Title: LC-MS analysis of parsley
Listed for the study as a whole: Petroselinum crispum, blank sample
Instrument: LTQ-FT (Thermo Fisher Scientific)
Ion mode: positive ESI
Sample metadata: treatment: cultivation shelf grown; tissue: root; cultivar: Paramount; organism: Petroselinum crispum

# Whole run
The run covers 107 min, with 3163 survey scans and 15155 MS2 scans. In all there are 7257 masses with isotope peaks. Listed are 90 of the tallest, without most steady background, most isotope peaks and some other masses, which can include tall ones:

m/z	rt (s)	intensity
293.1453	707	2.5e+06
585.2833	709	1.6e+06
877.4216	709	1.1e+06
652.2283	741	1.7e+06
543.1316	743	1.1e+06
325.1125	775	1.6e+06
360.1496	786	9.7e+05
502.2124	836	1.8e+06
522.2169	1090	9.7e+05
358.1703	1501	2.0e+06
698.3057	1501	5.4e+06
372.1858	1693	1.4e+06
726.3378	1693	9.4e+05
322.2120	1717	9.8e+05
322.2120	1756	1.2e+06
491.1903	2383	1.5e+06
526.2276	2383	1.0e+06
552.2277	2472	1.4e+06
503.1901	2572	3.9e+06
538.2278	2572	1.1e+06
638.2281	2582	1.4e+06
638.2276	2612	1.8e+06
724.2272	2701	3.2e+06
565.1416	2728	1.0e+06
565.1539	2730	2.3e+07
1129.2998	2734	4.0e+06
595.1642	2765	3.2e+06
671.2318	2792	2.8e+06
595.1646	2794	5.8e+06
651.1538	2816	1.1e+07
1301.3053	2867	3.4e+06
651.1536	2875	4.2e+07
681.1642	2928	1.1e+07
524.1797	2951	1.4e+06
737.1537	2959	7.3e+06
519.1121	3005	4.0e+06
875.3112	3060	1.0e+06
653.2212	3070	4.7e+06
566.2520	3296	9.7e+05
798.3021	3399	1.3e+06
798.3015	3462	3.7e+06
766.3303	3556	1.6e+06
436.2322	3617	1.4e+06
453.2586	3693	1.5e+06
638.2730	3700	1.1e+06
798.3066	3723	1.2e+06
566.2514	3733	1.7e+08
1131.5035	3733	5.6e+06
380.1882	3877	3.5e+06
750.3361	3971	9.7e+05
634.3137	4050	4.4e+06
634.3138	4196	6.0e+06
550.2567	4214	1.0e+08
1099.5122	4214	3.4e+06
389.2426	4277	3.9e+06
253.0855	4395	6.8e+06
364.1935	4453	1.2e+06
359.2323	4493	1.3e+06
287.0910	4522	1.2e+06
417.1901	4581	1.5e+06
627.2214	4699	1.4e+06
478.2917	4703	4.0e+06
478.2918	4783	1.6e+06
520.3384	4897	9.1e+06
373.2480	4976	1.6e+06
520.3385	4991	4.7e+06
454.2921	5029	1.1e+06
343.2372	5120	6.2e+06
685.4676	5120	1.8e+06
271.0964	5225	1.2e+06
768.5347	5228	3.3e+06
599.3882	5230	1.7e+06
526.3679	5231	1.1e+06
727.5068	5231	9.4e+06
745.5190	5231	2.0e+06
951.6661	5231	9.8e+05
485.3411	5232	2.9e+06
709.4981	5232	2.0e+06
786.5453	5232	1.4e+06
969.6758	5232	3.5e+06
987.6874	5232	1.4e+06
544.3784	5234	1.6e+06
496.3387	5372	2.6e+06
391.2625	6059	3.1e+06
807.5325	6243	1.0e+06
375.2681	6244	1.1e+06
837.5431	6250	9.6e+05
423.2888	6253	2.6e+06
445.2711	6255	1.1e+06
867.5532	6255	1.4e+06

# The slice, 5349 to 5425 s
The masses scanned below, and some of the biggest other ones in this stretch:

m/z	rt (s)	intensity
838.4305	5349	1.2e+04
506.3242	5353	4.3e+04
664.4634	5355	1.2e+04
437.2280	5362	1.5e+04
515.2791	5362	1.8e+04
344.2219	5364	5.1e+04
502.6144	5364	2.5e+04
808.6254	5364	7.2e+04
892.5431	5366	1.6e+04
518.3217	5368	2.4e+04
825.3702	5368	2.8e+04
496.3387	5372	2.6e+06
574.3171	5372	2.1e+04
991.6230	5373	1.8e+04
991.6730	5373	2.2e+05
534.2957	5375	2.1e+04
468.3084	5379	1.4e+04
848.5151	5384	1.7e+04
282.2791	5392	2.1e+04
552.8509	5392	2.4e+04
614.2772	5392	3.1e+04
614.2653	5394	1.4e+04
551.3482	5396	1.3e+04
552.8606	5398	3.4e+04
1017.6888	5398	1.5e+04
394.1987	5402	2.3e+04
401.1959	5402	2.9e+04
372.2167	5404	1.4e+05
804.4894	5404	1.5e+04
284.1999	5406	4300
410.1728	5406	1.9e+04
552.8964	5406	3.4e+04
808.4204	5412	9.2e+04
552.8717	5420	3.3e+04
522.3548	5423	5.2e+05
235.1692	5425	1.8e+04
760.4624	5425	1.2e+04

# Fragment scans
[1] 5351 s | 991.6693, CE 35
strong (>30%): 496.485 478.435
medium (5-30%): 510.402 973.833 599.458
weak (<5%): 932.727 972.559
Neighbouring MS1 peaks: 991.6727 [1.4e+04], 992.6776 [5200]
Best ion formula, uncertain: C48H101N2O14P2+. Another ion of the same compound would help confirm this.
Peaks:
599.458 C31H69O6P2+

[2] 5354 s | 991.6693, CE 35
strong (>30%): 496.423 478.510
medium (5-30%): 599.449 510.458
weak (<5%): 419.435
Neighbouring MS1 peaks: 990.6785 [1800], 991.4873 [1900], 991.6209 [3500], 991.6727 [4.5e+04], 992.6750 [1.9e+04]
A weak lead: LPC 16:0, C24H50NO7P, [2M+H]+. Another ion of the same compound would help confirm this.
Peaks:
599.449 C29H63N2O10+

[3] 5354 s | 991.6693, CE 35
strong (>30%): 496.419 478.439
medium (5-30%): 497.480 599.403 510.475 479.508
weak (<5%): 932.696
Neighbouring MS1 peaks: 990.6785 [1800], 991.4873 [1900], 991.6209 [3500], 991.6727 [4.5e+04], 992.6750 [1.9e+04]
A weak lead: LPC 16:0, C24H50NO7P, [2M+H]+. Another ion of the same compound would help confirm this.
Peaks:
599.403 C28H60N2O9P+

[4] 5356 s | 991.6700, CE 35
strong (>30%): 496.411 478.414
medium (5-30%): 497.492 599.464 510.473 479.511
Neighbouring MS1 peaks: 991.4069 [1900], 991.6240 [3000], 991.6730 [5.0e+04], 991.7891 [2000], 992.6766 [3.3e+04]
Best ion formula, uncertain: C48H101N2O14P2+. Another ion of the same compound would help confirm this.
Peaks:
496.411 C26H59NO5P+
497.492 C32H65O3+

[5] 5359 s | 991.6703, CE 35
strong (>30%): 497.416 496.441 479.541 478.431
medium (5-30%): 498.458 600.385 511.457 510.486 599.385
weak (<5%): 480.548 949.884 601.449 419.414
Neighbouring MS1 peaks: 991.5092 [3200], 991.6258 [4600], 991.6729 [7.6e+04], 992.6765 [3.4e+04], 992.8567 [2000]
Best ion formula, uncertain: C48H101N2O14P2+. Another ion of the same compound would help confirm this.
Peaks:
599.385 C29H61O8P2+
600.385 C28H59NO10P+

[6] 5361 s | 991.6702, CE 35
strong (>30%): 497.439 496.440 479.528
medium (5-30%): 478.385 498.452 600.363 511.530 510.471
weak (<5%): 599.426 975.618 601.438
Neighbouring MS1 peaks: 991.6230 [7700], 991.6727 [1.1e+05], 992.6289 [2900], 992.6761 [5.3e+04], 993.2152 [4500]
Best ion formula, uncertain: C48H101N2O14P2+. Another ion of the same compound would help confirm this.
Peaks:
479.528 C32H67N2+
498.452 C30H60NO4+
599.426 C30H64O9P+

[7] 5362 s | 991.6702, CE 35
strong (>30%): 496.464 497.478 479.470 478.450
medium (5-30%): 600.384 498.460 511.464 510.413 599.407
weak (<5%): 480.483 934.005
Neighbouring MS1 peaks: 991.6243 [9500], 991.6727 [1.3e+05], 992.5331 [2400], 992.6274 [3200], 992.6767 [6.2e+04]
A weak lead: LPC 16:0, C24H50NO7P, [2M+H]+. Another ion of the same compound would help confirm this.

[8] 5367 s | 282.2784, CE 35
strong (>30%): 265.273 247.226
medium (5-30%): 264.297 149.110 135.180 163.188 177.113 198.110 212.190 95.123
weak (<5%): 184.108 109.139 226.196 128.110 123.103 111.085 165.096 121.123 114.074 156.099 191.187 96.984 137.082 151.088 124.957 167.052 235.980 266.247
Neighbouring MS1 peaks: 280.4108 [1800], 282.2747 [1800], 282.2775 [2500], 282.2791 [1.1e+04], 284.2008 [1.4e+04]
Best ion formula, uncertain: C18H36NO+. Some main peaks are unassigned, so the spectrum may be mixed.

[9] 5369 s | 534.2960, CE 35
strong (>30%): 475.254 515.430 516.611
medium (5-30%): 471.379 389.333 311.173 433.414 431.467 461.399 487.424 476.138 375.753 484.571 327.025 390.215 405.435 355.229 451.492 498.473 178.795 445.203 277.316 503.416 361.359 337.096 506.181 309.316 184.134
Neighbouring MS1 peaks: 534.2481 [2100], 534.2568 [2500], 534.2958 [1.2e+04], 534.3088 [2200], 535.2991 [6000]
Best ion formula, uncertain: C24H50KNO7P+. Another ion of the same compound would help confirm this.

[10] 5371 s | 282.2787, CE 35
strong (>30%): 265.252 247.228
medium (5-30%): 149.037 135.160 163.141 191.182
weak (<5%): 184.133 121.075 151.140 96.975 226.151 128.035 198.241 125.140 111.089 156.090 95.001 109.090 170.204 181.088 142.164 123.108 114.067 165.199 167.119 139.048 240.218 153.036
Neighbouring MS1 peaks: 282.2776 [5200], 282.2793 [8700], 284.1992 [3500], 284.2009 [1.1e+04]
Ion formula C18H36NO+; adduct and structure open.

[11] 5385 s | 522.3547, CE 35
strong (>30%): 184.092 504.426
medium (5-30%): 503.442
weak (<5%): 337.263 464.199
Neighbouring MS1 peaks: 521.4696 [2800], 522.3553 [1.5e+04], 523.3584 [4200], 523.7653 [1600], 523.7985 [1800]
Best ion formula, uncertain: C26H53NO7P+. This scan alone may not settle the call. Some main peaks are unassigned, so the spectrum may be mixed.

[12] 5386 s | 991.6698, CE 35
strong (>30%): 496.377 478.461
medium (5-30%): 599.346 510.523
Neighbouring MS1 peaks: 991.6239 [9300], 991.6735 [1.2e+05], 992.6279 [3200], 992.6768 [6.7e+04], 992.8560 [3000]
A weak lead: LPC 16:0, C24H50NO7P, [2M+H]+. Another ion of the same compound would help confirm this.
Peaks:
478.461 C31H60NO2+
510.523 C33H68NO2+

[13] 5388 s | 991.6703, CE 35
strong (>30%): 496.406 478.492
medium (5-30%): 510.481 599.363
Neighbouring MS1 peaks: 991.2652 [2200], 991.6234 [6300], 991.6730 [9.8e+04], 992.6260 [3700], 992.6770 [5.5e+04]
A weak lead: LPC 16:0, C24H50NO7P, [2M+H]+. Another ion of the same compound would help confirm this.

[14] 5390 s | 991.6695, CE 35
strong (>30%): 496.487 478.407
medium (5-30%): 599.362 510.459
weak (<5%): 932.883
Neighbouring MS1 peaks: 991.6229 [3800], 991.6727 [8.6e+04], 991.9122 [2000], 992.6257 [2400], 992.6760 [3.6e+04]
A weak lead: LPC 16:0, C24H50NO7P, [2M+H]+. Another ion of the same compound would help confirm this.
Peaks:
496.487 C35H62N+

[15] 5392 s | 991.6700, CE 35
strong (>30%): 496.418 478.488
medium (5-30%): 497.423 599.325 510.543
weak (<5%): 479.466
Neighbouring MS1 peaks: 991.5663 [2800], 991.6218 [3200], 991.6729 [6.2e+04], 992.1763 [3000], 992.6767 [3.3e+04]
A weak lead: LPC 16:0, C24H50NO7P, [2M+H]+. Another ion of the same compound would help confirm this.

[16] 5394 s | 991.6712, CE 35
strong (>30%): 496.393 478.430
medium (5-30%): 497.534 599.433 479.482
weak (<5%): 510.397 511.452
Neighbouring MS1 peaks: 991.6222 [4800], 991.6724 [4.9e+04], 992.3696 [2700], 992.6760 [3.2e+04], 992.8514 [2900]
Best ion formula, uncertain: C48H101N2O14P2+. Another ion of the same compound would help confirm this.
Peaks:
479.482 C32H63O2+
599.433 C29H65N2O6P2+

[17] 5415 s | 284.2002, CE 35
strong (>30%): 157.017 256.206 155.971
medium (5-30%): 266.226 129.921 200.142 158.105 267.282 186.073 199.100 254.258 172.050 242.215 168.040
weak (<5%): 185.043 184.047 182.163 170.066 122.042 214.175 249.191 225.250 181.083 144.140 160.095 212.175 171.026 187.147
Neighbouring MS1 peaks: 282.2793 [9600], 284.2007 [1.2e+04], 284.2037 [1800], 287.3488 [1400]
Precursor loses CO to 256.206.

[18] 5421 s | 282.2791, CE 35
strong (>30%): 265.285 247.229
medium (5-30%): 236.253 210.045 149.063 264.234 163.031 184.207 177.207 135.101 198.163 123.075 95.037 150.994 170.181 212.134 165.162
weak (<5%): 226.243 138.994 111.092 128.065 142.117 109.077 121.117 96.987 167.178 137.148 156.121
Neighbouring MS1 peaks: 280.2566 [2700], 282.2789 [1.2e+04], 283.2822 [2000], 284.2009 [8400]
Best ion formula, uncertain: C18H36NO+. Some main peaks are unassigned, so the spectrum may be mixed.

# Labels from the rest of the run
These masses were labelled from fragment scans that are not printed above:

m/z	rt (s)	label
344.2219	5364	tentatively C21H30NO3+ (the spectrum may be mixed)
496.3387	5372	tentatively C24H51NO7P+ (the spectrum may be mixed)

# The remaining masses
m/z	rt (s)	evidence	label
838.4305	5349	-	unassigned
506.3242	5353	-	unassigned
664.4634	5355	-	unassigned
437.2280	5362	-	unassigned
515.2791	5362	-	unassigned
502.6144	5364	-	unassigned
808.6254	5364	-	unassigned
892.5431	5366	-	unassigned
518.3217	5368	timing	probably [M+Na]+ of the molecule that gives 496.3387 (tentatively C24H50NO7P)
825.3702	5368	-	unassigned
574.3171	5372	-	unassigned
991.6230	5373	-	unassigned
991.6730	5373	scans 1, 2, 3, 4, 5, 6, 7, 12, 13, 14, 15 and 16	tentatively LPC 16:0, C24H50NO7P [2M+H]+
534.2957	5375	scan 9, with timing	probably [M+K]+ of the molecule that gives 496.3387 (tentatively C24H50NO7P)
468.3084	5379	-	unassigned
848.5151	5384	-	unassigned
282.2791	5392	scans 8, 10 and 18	tentatively C18H36NO+ (the spectrum may be mixed)
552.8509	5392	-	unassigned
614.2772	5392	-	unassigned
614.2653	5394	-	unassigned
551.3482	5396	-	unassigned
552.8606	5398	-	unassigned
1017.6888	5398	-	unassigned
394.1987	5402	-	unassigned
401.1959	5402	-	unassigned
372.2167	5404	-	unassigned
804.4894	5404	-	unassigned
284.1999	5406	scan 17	unassigned
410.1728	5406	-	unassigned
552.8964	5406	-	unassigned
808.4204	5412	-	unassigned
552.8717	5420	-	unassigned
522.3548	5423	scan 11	tentatively C26H53NO7P+ (the spectrum may be mixed)
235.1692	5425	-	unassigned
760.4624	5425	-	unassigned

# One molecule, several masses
- At 5372 s, 3 masses probably come from one molecule, C24H50NO7P: 496.3387 [M+H]+, 518.3217 [M+Na]+ and 534.2957 [M+K]+.